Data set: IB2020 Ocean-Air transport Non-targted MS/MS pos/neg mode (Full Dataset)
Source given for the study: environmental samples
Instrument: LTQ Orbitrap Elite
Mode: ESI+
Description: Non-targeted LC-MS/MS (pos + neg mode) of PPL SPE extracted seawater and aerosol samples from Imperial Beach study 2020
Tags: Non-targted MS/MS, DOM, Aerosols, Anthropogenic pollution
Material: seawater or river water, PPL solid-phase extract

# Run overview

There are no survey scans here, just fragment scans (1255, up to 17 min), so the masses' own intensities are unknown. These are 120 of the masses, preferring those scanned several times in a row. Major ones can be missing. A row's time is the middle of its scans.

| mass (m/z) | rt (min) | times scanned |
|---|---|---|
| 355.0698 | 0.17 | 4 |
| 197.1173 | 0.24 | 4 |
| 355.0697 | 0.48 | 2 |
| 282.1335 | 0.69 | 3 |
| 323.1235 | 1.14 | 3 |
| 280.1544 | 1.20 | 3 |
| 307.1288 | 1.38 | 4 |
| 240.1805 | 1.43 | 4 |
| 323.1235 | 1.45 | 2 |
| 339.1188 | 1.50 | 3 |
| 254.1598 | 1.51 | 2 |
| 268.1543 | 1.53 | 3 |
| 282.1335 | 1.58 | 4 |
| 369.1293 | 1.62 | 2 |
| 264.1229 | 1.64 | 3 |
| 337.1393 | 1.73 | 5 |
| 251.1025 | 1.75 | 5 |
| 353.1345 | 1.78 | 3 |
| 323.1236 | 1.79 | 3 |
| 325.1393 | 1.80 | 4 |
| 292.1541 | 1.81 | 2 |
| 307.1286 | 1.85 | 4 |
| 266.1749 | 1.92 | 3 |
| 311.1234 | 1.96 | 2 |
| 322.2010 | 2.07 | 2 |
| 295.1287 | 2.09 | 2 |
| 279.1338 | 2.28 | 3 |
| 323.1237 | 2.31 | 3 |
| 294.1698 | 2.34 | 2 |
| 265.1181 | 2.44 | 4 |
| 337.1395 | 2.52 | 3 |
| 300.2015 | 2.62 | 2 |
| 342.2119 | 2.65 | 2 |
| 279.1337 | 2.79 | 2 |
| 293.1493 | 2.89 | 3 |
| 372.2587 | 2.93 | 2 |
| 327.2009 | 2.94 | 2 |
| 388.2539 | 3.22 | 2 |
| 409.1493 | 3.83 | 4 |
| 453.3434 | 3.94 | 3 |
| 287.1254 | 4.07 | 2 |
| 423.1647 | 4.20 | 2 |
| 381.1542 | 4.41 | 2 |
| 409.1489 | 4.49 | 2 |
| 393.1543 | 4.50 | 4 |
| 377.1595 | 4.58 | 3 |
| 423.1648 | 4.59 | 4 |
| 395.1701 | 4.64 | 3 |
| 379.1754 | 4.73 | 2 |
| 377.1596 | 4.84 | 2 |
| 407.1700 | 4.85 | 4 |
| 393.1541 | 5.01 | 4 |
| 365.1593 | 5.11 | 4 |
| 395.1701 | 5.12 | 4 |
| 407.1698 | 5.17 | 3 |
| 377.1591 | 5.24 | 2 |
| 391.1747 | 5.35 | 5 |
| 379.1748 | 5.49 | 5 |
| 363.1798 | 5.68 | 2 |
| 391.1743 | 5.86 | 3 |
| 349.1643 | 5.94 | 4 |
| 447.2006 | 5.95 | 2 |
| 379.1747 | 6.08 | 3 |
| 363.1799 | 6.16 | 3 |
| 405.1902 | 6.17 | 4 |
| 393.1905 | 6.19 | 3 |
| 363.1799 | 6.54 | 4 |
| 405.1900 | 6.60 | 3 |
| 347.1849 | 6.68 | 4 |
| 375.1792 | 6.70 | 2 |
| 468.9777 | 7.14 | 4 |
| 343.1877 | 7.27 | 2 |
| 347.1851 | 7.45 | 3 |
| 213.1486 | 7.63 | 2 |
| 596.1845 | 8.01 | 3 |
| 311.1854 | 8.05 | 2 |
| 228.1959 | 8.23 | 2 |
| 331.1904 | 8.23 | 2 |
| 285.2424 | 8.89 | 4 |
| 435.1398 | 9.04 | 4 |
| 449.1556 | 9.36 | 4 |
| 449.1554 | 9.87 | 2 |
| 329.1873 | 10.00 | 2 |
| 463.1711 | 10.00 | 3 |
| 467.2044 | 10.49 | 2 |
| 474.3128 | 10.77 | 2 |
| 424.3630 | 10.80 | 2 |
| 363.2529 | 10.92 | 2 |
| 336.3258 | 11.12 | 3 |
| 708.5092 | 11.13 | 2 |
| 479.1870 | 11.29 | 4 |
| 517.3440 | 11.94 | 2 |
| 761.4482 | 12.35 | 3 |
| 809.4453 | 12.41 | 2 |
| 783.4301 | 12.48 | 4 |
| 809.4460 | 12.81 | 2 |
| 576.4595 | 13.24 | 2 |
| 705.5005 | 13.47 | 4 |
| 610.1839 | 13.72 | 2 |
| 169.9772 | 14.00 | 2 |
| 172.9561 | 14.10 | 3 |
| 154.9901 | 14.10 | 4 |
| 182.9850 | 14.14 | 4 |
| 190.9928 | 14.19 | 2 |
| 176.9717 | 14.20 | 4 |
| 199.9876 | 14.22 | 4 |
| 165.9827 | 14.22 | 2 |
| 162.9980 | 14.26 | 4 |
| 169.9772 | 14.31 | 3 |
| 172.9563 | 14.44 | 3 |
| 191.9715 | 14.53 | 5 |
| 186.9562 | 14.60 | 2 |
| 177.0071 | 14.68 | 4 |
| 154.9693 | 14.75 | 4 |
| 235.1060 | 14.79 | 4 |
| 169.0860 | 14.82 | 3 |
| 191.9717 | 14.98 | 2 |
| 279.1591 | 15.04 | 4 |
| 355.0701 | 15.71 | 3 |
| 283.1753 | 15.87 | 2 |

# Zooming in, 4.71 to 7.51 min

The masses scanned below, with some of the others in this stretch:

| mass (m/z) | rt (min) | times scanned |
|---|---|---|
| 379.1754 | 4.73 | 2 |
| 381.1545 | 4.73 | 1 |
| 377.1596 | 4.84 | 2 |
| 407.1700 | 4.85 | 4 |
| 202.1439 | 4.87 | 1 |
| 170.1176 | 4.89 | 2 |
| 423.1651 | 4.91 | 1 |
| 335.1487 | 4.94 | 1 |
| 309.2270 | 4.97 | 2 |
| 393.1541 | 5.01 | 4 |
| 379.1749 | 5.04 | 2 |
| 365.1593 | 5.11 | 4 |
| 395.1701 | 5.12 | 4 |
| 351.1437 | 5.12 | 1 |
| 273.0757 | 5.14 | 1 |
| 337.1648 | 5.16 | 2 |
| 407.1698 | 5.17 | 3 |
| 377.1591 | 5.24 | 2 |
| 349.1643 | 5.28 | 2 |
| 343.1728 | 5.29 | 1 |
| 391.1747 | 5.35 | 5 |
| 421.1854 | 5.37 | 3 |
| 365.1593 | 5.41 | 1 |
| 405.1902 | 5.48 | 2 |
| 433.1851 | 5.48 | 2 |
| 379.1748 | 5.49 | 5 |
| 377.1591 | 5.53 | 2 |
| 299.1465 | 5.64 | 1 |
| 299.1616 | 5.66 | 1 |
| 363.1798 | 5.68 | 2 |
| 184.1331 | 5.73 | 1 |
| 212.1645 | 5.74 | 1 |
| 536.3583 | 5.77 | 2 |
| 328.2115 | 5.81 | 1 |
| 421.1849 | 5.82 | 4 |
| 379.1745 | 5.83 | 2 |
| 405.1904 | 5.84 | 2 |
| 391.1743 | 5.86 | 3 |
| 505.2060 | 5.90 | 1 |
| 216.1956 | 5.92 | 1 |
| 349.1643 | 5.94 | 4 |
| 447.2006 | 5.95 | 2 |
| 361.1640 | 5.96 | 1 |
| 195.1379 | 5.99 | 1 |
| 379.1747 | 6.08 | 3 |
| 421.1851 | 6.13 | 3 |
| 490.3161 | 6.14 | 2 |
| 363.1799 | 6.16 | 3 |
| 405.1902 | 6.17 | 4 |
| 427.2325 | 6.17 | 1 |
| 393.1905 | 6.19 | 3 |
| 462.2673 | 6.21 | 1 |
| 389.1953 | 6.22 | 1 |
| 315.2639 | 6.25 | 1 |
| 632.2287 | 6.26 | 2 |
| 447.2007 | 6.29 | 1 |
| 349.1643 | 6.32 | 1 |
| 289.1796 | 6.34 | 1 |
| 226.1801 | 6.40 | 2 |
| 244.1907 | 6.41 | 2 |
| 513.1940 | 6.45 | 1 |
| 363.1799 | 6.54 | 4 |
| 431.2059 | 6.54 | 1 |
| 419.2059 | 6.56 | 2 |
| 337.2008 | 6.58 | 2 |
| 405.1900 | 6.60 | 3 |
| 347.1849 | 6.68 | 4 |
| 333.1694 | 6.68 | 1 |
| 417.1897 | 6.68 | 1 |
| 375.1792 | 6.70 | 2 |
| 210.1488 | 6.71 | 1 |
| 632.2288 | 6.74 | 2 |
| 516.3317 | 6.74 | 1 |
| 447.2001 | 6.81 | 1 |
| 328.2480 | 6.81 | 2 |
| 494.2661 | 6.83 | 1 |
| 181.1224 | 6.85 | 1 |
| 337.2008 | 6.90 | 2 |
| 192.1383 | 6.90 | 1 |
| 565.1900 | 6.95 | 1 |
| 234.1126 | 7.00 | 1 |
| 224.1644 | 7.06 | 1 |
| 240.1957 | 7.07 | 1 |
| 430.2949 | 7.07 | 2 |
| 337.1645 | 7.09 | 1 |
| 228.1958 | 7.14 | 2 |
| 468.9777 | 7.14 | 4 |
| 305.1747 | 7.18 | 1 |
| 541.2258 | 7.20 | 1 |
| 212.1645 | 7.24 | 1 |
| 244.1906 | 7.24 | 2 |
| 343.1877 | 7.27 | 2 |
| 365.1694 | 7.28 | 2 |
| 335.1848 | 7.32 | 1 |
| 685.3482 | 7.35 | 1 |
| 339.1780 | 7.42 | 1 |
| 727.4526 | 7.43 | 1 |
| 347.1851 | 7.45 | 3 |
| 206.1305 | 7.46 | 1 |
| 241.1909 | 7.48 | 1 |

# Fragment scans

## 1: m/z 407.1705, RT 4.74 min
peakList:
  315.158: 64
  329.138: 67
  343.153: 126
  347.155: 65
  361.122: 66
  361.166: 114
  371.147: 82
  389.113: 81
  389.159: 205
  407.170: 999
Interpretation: C21H27O8+; most likely C21H26O8 as [M+H]+. No structure assigned.
Peak formulas, by exact mass: 315.158: C19H23O4+ loss of C2H4O4; 329.138: C19H21O5+ loss of C2H6O3; 343.153: C20H23O5+ loss of CH2O2 + H2O; 371.147: C21H23O6+ loss of 2 H2O; 407.170: precursor

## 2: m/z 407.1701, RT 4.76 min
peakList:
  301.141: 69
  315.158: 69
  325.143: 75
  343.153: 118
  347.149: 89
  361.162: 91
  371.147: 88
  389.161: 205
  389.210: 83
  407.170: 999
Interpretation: C21H27O8+; most likely C21H26O8 as [M+H]+. No structure assigned.
Peak formulas, by exact mass: 301.141: C18H21O4+; 315.158: C19H23O4+ loss of C2H4O4; 325.143: C20H21O4+; 343.153: C20H23O5+ loss of CH2O2 + H2O; 371.147: C21H23O6+ loss of 2 H2O; 407.170: precursor

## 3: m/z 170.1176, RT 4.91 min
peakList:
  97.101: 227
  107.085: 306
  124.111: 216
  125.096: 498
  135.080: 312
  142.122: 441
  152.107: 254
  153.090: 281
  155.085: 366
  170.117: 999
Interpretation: The ion is C9H16NO2+. Possibly formed in the source.
Peak formulas, by exact mass: 97.101: C7H13+ loss of C2H3NO2; 107.085: C8H11+ loss of CH5NO2; 124.111: C8H14N+ loss of CH2O2; 125.096: C8H13O+ loss of CH3NO; 135.080: C9H11O+ loss of H2O + NH3; 142.122: C8H16NO+ loss of CO; 152.107: C9H14NO+ loss of H2O; 153.090: C9H13O2+ loss of NH3; 170.117: precursor

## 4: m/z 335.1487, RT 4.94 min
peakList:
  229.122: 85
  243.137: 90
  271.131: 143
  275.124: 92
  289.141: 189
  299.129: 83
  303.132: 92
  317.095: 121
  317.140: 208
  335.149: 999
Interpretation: C18H23O6+; most likely C18H22O6 as [M+H]+. No structure assigned.

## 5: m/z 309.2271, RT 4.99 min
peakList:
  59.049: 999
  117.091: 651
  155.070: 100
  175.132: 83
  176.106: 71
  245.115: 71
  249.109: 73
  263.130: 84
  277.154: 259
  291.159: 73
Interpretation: C15H33O6+; most likely C15H32O6 as [M+H]+. No structure assigned. Likely class: Organooxygen compounds.
Ranked candidates for C15H32O6 [M+H]+: PPG (5), CC(O)COC(C)COC(C)COC(C)COC(C)CO 0.29; not listed 0.71
Peak formulas, by exact mass: 59.049: C3H7O+; 117.091: C6H13O2+; 155.070: C8H11O3+; 175.132: C9H19O3+

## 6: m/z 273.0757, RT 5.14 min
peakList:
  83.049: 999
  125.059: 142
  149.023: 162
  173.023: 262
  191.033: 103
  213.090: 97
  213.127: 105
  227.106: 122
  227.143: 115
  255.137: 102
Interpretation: Ranked ion formulas (unconfirmed): C15H13O5+, score 0.93. If right, neutral C15H12O5, [M+H]+. Assuming C15H13O5+: peaks explained: 191.033 C10H7O4+, 149.023 C8H5O3+, 125.059 C7H9O2+, 83.049 C5H7O+.

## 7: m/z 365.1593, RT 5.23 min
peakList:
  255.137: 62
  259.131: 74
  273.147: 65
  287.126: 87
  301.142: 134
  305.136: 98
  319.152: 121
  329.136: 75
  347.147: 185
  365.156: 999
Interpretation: C19H25O7+; most likely C19H24O7 as [M+H]+. No structure assigned.
Peak formulas, by exact mass: 255.137: C17H19O2+; 259.131: C16H19O3+; 273.147: C17H21O3+ loss of C2H4O4; 287.126: C17H19O4+ loss of C2H6O3; 301.142: C18H21O4+ loss of CH2O2 + H2O; 305.136: C17H21O5+ loss of C2H4O2; 319.152: C18H23O5+ loss of CH2O2; 329.136: C19H21O5+ loss of 2 H2O; 347.147: C19H23O6+ loss of H2O; 365.156: precursor

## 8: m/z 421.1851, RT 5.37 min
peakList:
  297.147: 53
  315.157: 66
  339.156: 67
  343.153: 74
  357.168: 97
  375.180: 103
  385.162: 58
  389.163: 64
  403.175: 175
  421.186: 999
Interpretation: C22H29O8+; most likely C22H28O8 as [M+H]+. No structure assigned.
Peak formulas, by exact mass: 297.147: C19H21O3+; 315.157: C19H23O4+; 343.153: C20H23O5+ loss of C2H6O3; 357.168: C21H25O5+ loss of CH2O2 + H2O; 385.162: C22H25O6+ loss of 2 H2O; 403.175: C22H27O7+ loss of H2O; 421.186: precursor

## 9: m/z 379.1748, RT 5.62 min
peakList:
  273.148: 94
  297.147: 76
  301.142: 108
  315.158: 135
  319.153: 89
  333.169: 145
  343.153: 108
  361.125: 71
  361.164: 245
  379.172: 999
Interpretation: C20H27O7+; most likely C20H26O7 as [M+H]+. No structure assigned.
Peak formulas, by exact mass: 273.148: C17H21O3+; 297.147: C19H21O3+; 301.142: C18H21O4+ loss of C2H6O3; 315.158: C19H23O4+ loss of CH2O2 + H2O; 319.153: C18H23O5+ loss of C2H4O2; 333.169: C19H25O5+ loss of CH2O2; 343.153: C20H23O5+ loss of 2 H2O; 361.164: C20H25O6+ loss of H2O; 379.172: precursor

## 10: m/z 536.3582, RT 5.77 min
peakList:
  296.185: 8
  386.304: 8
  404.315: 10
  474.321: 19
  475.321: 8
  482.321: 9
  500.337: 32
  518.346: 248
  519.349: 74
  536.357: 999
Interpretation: Ion formula probably C30H50NO7+.
Peak formulas, by exact mass: 404.315: C25H42NO3+; 474.321: C28H44NO5+ loss of C2H6O2; 500.337: C30H46NO5+ loss of 2 H2O; 518.346: C30H48NO6+ loss of H2O; 536.357: precursor

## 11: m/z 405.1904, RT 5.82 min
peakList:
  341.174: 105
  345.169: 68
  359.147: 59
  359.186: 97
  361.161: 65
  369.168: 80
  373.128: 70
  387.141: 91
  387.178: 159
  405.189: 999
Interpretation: C22H29O7+; most likely C22H28O7 as [M+H]+. No structure assigned. Likely class: Prenol lipids.
Peak formulas, by exact mass: 341.174: C21H25O4+ loss of CH2O2 + H2O; 345.169: C20H25O5+ loss of C2H4O2; 359.147: C20H23O6+ loss of C2H6O; 369.168: C22H25O5+ loss of 2 H2O; 387.178: C22H27O6+ loss of H2O; 405.189: precursor

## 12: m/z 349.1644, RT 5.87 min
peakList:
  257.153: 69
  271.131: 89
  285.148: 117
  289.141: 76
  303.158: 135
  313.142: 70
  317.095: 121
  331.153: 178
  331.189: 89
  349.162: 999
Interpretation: C19H25O6+; most likely C19H24O6 as [M+H]+. No structure assigned.
Peak formulas, by exact mass: 257.153: C17H21O2+ loss of C2H4O4; 271.131: C17H19O3+ loss of C2H6O3; 285.148: C18H21O3+ loss of CH2O2 + H2O; 303.158: C18H23O4+ loss of CH2O2; 313.142: C19H21O4+ loss of 2 H2O; 331.153: C19H23O5+ loss of H2O; 349.162: precursor

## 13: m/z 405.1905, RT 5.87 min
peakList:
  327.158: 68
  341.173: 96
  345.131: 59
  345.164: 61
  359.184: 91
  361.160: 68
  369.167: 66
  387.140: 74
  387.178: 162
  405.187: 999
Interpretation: C22H29O7+; most likely C22H28O7 as [M+H]+. No structure assigned. Likely class: Prenol lipids.
Peak formulas, by exact mass: 327.158: C20H23O4+ loss of C2H6O3; 341.173: C21H25O4+ loss of CH2O2 + H2O; 345.131: C19H21O6+ loss of C3H8O; 359.184: C21H27O5+ loss of CH2O2; 369.167: C22H25O5+ loss of 2 H2O; 387.178: C22H27O6+ loss of H2O; 405.187: precursor

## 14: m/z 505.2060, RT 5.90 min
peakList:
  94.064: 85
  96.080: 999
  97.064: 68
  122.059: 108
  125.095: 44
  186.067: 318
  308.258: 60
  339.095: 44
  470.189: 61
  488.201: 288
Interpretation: Small ions: 122.059 C7H8NO+, 97.064 C6H9O+, 96.080 C6H10N+, 94.064 C6H8N+.

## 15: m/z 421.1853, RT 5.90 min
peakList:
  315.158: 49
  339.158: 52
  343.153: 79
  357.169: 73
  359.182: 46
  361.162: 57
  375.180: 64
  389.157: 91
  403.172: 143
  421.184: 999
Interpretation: C22H29O8+; most likely C22H28O8 as [M+H]+. No structure assigned.
Peak formulas, by exact mass: 315.158: C19H23O4+; 339.158: C21H23O4+; 343.153: C20H23O5+ loss of C2H6O3; 357.169: C21H25O5+ loss of CH2O2 + H2O; 361.162: C20H25O6+ loss of C2H4O2; 375.180: C21H27O6+ loss of CH2O2; 389.157: C21H25O7+ loss of CH4O; 403.172: C22H27O7+ loss of H2O; 421.184: precursor

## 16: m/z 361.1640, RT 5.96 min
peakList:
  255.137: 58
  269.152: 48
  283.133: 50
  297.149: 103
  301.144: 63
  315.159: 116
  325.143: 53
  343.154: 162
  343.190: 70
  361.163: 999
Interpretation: C20H25O6+; most likely C20H24O6 as [M+H]+. No structure assigned.

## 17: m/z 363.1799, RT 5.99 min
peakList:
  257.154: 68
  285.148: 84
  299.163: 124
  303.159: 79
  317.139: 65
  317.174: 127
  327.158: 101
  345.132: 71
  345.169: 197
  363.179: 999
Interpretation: C20H27O6+; most likely C20H26O6 as [M+H]+. No structure assigned.
Peak formulas, by exact mass: 285.148: C18H21O3+ loss of C2H6O3; 299.163: C19H23O3+ loss of CH2O2 + H2O; 317.174: C19H25O4+ loss of CH2O2; 327.158: C20H23O4+ loss of 2 H2O; 345.169: C20H25O5+ loss of H2O; 363.179: precursor

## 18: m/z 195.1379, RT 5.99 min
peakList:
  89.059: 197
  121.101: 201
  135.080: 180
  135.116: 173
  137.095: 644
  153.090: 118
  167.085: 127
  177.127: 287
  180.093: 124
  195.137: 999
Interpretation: C12H19O2+; most likely C12H18O2 as [M+H]+. No structure assigned.
Peak formulas, by exact mass: 121.101: C9H13+ loss of C3H6O2; 135.080: C9H11O+ loss of C3H8O; 135.116: C10H15+ loss of C2H4O2; 137.095: C9H13O+ loss of C3H6O; 153.090: C9H13O2+ loss of C3H6; 177.127: C12H17O+ loss of H2O; 195.137: precursor

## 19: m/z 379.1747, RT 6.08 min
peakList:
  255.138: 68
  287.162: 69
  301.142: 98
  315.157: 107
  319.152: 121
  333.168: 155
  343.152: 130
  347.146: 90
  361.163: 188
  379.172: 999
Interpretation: C20H27O7+; most likely C20H26O7 as [M+H]+. No structure assigned.
Peak formulas, by exact mass: 287.162: C18H23O3+ loss of C2H4O4; 301.142: C18H21O4+ loss of C2H6O3; 315.157: C19H23O4+ loss of CH2O2 + H2O; 319.152: C18H23O5+ loss of C2H4O2; 333.168: C19H25O5+ loss of CH2O2; 343.152: C20H23O5+ loss of 2 H2O; 361.163: C20H25O6+ loss of H2O; 379.172: precursor

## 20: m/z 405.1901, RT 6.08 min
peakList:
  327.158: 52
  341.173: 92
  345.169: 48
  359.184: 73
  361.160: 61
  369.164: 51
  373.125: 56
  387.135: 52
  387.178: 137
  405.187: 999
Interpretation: C22H29O7+; most likely C22H28O7 as [M+H]+. No structure assigned. Likely class: Prenol lipids.
Peak formulas, by exact mass: 327.158: C20H23O4+ loss of C2H6O3; 341.173: C21H25O4+ loss of CH2O2 + H2O; 345.169: C20H25O5+ loss of C2H4O2; 359.184: C21H27O5+ loss of CH2O2; 387.178: C22H27O6+ loss of H2O; 405.187: precursor

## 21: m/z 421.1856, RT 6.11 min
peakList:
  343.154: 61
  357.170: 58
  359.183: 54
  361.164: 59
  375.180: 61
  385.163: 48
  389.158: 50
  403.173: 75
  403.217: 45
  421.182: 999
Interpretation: The ion is C22H29O8+. Likely class: Prenol lipids.
Peak formulas, by exact mass: 343.154: C20H23O5+ loss of C2H6O3; 359.183: C21H27O5+ loss of CH2O3; 361.164: C20H25O6+ loss of C2H4O2; 375.180: C21H27O6+ loss of CH2O2; 385.163: C22H25O6+ loss of 2 H2O; 389.158: C21H25O7+ loss of CH4O; 403.173: C22H27O7+ loss of H2O; 421.182: precursor

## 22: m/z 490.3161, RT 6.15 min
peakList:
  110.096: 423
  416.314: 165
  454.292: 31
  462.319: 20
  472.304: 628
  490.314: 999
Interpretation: The ion is C28H44NO6+.
Ranked candidates for C28H43NO6 [M+H]+: Borrelidin, CC1CC(C)CC(C)C(O)C(C#N)=CC=CCC(C2CCCC2C(=O)O)OC(=O)CC(O)C(C)C1 0.14; not listed 0.86
Peak formulas, by exact mass: 110.096: C7H12N+; 416.314: C26H42NO3+ loss of C2H2O3; 454.292: C28H40NO4+ loss of 2 H2O; 472.304: C28H42NO5+ loss of H2O; 490.314: precursor

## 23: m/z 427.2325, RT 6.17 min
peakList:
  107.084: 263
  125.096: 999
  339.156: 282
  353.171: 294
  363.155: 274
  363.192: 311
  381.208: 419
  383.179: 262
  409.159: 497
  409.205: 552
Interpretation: Ion formula probably C22H35O8+. This scan alone may not settle the call.

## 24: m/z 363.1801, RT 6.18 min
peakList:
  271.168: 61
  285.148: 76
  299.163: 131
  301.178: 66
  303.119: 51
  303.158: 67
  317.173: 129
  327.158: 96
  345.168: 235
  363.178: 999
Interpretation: C20H27O6+; most likely C20H26O6 as [M+H]+. No structure assigned.
Peak formulas, by exact mass: 271.168: C18H23O2+ loss of C2H4O4; 285.148: C18H21O3+ loss of C2H6O3; 299.163: C19H23O3+ loss of CH2O2 + H2O; 301.178: C19H25O3+ loss of CH2O3; 303.158: C18H23O4+ loss of C2H4O2; 317.173: C19H25O4+ loss of CH2O2; 327.158: C20H23O4+ loss of 2 H2O; 345.168: C20H25O5+ loss of H2O; 363.178: precursor

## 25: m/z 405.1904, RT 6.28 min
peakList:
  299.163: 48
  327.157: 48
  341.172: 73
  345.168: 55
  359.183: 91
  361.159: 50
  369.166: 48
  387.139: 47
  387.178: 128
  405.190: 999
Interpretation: C22H29O7+; most likely C22H28O7 as [M+H]+. No structure assigned. Likely class: Prenol lipids.
Peak formulas, by exact mass: 299.163: C19H23O3+; 327.157: C20H23O4+ loss of C2H6O3; 341.172: C21H25O4+ loss of CH2O2 + H2O; 345.168: C20H25O5+ loss of C2H4O2; 359.183: C21H27O5+ loss of CH2O2; 387.178: C22H27O6+ loss of H2O; 405.190: precursor

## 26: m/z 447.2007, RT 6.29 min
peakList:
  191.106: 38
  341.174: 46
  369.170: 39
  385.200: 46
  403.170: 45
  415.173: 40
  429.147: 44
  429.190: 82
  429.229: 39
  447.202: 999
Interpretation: The ion is C24H31O8+.
Peak formulas, by exact mass: 191.106: C12H15O2+; 341.174: C21H25O4+; 385.200: C23H29O5+ loss of CH2O3; 415.173: C23H27O7+ loss of CH4O; 429.190: C24H29O7+ loss of H2O; 447.202: precursor

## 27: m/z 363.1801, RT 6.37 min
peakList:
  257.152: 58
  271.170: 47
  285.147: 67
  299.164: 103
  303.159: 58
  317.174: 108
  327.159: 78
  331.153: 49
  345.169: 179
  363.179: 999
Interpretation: C20H27O6+; most likely C20H26O6 as [M+H]+. No structure assigned.
Peak formulas, by exact mass: 257.152: C17H21O2+; 285.147: C18H21O3+ loss of C2H6O3; 299.164: C19H23O3+ loss of CH2O2 + H2O; 317.174: C19H25O4+ loss of CH2O2; 331.153: C19H23O5+ loss of CH4O; 345.169: C20H25O5+ loss of H2O; 363.179: precursor

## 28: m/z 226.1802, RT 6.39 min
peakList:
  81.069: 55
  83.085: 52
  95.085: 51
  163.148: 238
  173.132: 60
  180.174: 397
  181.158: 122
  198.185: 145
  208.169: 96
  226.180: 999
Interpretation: The ion is C13H24NO2+.
Peak formulas, by exact mass: 81.069: C6H9+; 83.085: C6H11+; 95.085: C7H11+; 163.148: C12H19+ loss of CH5NO2; 173.132: C13H17+ loss of 2 H2O + NH3; 180.174: C12H22N+ loss of CH2O2; 181.158: C12H21O+ loss of CH3NO; 198.185: C12H24NO+ loss of CO; 208.169: C13H22NO+ loss of H2O; 226.180: precursor

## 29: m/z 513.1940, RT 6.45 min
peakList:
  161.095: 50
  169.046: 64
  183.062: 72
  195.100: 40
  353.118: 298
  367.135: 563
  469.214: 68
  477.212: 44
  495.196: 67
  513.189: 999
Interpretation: Mass differences fit C6H10O4 to 367.135.

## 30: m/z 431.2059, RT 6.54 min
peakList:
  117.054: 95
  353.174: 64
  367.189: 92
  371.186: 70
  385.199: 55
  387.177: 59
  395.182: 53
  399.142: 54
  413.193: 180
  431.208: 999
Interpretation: Mass differences fit H2O to 413.193, 2 H2O to 395.182, CH2O2 to 385.199, CH2O2 + H2O to 367.189. Small ions: 117.054 C5H9O3+.

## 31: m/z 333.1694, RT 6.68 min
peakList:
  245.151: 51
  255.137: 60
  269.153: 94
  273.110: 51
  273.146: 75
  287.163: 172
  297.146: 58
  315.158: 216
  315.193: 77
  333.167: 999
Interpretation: The ion is C19H25O5+.
Peak formulas, by exact mass: 255.137: C17H19O2+ loss of C2H6O3; 269.153: C18H21O2+ loss of CH2O2 + H2O; 273.110: C16H17O4+ loss of C3H8O; 287.163: C18H23O3+ loss of CH2O2; 297.146: C19H21O3+ loss of 2 H2O; 315.158: C19H23O4+ loss of H2O; 333.167: precursor

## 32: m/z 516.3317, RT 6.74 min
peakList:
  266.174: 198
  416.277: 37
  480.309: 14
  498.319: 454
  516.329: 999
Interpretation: The ion is C30H46NO6+.
Peak formulas, by exact mass: 266.174: C15H24NO3+; 416.277: C25H38NO4+; 498.319: C30H44NO5+ loss of H2O; 516.329: precursor

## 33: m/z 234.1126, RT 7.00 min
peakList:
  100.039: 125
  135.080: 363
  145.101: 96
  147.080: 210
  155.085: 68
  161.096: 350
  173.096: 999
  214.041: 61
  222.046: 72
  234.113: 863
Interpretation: C13H16NO3+; most likely C13H15NO3 as [M+H]+. No structure assigned. Likely class: Phenol ethers.
Peak formulas, by exact mass: 100.039: C4H6NO2+; 135.080: C9H11O+ loss of C4H5NO2; 145.101: C11H13+ loss of C2H3NO3; 147.080: C10H11O+ loss of C3H5NO2; 155.085: C12H11+ loss of CH5NO3; 161.096: C11H13O+ loss of C2H3NO2; 173.096: C12H13O+ loss of CH3NO2; 234.113: precursor

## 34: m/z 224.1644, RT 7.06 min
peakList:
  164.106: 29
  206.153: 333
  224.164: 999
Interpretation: C13H22NO2+; most likely C13H21NO2 as [M+H]+. No structure assigned.
Peak formulas, by exact mass: 164.106: C10H14NO+ loss of C3H8O; 206.153: C13H20NO+ loss of H2O; 224.164: precursor

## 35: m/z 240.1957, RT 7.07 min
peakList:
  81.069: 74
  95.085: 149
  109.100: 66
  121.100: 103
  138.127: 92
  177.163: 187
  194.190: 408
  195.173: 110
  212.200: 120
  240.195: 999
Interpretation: The ion is C14H26NO2+.
Ranked candidates: 14-amino-14-oxotetradecanoic acid, NC(=O)CCCCCCCCCCCCC(=O)O as [M+H-H2O]+ (in silico) 0.11; azacyclopentadecane-2,15-dione, O=C1CCCCCCCCCCCCC(=O)N1 as [M+H]+ 0.09; 13-cyanotridecanoic acid, N#CCCCCCCCCCCCCC(=O)O as [M+H]+ 0.05; not listed 0.75
Peak formulas, by exact mass: 81.069: C6H9+; 95.085: C7H11+; 109.100: C8H13+; 121.100: C9H13+; 138.127: C9H16N+; 177.163: C13H21+ loss of CH5NO2; 194.190: C13H24N+ loss of CH2O2; 195.173: C13H23O+ loss of CH3NO; 212.200: C13H26NO+ loss of CO; 240.195: precursor

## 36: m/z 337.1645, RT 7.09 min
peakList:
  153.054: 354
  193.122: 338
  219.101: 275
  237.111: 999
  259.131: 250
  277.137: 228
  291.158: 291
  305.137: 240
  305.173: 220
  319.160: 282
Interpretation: Mass differences fit CH4O to 305.137, CH2O2 to 291.158. Ranked ion formulas (unconfirmed): C18H25O6+, score 0.89. If right, neutral C18H24O6, [M+H]+. Assuming C18H25O6+: fragment formulas: 305.137 C17H21O5+, 291.158 C17H23O4+, 259.131 C16H19O3+, 237.111 C13H17O4+, 219.101 C13H15O3+, 193.122 C12H17O2+, 153.054 C8H9O3+.

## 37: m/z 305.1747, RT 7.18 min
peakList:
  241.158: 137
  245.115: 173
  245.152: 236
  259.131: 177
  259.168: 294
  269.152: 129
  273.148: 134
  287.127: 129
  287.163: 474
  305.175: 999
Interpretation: The ion is C18H25O4+.
Peak formulas, by exact mass: 241.158: C17H21O+ loss of CH2O2 + H2O; 245.152: C16H21O2+ loss of C2H4O2; 259.168: C17H23O2+ loss of CH2O2; 269.152: C18H21O2+ loss of 2 H2O; 273.148: C17H21O3+ loss of CH4O; 287.163: C18H23O3+ loss of H2O; 305.175: precursor

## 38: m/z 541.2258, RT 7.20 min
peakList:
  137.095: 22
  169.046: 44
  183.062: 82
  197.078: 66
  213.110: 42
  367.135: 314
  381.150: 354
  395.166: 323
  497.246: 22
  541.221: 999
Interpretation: C24H38NaO12+; most likely C24H38O12 as [M+Na]+. No structure assigned.
Peak formulas, by exact mass: 137.095: C9H13O+; 169.046: C6H10NaO4+; 183.062: C7H12NaO4+; 197.078: C8H14NaO4+; 213.110: C11H17O4+; 367.135: C16H24NaO8+; 381.150: C17H26NaO8+; 395.166: C18H28NaO8+; 541.221: precursor

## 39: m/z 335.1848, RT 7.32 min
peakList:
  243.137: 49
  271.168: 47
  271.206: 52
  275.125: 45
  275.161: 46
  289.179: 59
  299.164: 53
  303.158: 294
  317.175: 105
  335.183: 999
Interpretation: The ion is C19H27O5+.
Peak formulas, by exact mass: 243.137: C16H19O2+ loss of C3H8O3; 271.168: C18H23O2+ loss of CH2O2 + H2O; 289.179: C18H25O3+ loss of CH2O2; 299.164: C19H23O3+ loss of 2 H2O; 303.158: C18H23O4+ loss of CH4O; 335.183: precursor

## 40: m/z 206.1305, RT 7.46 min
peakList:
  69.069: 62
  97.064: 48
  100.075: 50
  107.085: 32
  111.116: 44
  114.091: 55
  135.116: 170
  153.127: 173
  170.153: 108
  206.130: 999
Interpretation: Ion formula probably C10H21ClNO+.
Peak formulas, by exact mass: 69.069: C5H9+; 97.064: C6H9O+; 100.075: C5H10NO+; 107.085: C8H11+; 111.116: C8H15+ loss of C2H6ClNO; 114.091: C6H12NO+ loss of C4H9Cl; 170.153: C10H20NO+ loss of HCl; 206.130: precursor

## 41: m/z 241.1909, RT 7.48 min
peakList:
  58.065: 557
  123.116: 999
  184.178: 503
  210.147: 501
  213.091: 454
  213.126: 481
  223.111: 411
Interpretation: Ion formula probably C13H25N2O2+.
Peak formulas, by exact mass: 58.065: C3H8N+; 123.116: C9H15+; 210.147: C12H20NO2+ loss of CH5N

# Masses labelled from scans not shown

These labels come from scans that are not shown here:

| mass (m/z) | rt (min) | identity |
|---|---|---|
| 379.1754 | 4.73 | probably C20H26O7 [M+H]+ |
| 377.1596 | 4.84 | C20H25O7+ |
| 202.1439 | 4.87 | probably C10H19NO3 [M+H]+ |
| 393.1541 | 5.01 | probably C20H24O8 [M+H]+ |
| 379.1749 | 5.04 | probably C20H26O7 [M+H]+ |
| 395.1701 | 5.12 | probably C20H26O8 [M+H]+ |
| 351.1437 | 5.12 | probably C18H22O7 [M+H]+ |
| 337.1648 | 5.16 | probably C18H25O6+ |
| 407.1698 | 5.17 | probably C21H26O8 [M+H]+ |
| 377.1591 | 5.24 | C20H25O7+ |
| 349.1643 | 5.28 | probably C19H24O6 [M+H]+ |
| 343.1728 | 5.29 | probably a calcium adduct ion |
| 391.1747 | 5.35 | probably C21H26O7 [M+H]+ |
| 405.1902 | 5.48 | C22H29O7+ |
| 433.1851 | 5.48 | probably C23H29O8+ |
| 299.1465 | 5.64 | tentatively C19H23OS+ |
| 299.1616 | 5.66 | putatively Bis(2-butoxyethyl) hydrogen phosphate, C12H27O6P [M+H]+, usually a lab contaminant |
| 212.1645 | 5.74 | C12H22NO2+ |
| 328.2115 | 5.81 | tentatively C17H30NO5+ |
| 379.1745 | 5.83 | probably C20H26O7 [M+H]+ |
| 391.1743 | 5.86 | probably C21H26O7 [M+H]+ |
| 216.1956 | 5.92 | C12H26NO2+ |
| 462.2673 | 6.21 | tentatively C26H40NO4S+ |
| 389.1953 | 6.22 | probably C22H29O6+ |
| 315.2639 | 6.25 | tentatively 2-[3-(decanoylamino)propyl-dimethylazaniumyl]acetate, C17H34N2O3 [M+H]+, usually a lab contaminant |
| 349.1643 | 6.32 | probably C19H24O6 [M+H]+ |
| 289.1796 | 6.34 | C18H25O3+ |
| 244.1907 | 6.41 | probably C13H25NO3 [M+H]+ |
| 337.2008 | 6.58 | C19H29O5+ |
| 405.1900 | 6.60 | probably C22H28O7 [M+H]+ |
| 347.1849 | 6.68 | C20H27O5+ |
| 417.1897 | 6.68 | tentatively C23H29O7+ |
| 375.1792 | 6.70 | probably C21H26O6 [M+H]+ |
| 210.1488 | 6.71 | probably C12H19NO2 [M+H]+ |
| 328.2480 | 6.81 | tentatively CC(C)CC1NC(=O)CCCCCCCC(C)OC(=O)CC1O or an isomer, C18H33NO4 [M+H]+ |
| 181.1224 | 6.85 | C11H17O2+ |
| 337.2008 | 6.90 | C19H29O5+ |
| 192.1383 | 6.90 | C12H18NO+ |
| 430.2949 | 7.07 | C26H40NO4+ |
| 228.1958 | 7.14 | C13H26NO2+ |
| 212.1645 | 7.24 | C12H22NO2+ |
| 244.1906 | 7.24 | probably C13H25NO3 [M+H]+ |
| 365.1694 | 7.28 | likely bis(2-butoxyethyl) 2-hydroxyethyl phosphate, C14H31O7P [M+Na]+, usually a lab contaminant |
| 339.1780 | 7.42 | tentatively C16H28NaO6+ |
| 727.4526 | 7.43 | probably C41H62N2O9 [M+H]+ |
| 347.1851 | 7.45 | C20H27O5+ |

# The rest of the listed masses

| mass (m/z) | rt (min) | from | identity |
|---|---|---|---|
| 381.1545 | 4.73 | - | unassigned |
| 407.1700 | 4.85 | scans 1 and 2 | probably C21H26O8 [M+H]+ |
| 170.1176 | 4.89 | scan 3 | C9H16NO2+ |
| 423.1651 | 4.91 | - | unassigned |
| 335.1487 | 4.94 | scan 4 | probably C18H22O6 [M+H]+ |
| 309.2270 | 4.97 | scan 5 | probably C15H32O6 [M+H]+ |
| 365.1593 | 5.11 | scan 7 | probably C19H24O7 [M+H]+ |
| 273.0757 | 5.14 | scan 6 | unassigned |
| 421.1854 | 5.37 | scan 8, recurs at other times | probably C22H28O8 [M+H]+ (perhaps background, or a peak's tail) |
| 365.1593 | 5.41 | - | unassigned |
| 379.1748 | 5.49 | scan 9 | probably C20H26O7 [M+H]+ |
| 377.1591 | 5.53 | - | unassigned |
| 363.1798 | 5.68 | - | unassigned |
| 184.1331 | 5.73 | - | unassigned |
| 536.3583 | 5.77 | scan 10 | tentatively C30H50NO7+ |
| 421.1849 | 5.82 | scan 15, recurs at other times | probably C22H28O8 [M+H]+ (perhaps background, or a peak's tail) |
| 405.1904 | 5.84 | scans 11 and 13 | probably C22H28O7 [M+H]+ |
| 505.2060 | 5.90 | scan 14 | unassigned |
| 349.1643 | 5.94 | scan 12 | probably C19H24O6 [M+H]+ |
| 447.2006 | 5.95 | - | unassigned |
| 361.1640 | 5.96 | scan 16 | probably C20H24O6 [M+H]+ |
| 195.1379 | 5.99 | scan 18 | probably C12H18O2 [M+H]+ |
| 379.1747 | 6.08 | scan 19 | probably C20H26O7 [M+H]+ |
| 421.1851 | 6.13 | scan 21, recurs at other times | C22H29O8+ (perhaps background, or a peak's tail) |
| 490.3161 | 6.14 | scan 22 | C28H44NO6+ |
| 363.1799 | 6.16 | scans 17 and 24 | probably C20H26O6 [M+H]+ |
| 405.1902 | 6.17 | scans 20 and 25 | probably C22H28O7 [M+H]+ |
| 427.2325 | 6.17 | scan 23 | tentatively C22H35O8+ |
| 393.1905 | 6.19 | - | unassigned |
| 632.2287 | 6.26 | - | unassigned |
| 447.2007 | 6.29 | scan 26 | C24H31O8+ |
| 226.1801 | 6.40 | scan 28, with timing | probably [M+H-H2O]+ of the molecule that gives 244.1907 (C13H25NO3) |
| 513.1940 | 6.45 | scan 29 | unassigned |
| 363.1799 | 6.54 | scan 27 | probably C20H26O6 [M+H]+ |
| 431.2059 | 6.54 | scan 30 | unassigned |
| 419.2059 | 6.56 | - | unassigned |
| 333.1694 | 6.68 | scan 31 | C19H25O5+ |
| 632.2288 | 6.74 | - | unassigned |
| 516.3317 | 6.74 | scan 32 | C30H46NO6+ |
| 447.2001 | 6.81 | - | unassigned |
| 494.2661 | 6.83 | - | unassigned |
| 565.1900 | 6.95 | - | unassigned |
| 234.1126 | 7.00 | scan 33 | probably C13H15NO3 [M+H]+ |
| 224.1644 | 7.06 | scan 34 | probably C13H21NO2 [M+H]+ |
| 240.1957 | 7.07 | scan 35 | C14H26NO2+ |
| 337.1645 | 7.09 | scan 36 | unassigned |
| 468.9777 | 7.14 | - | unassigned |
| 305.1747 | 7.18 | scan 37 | C18H25O4+ |
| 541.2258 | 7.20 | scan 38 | probably C24H38O12 [M+Na]+ |
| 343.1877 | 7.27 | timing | probably [M+H]+ of the molecule that gives 365.1694 (likely bis(2-butoxyethyl) 2-hydroxyethyl phosphate), usually a lab contaminant |
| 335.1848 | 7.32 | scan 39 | C19H27O5+ |
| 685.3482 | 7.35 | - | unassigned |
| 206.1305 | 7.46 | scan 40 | tentatively C10H21ClNO+ |
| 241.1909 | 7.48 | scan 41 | tentatively C13H25N2O2+ |

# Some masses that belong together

- At 6.41 min, 2 masses probably come from one molecule, C13H25NO3: 244.1907 [M+H]+ and 226.1801 [M+H-H2O]+.
- At 7.28 min, 2 masses probably come from one molecule, likely bis(2-butoxyethyl) 2-hydroxyethyl phosphate (C14H31O7P), usually a lab contaminant: 365.1694 [M+Na]+ and 343.1877 [M+H]+.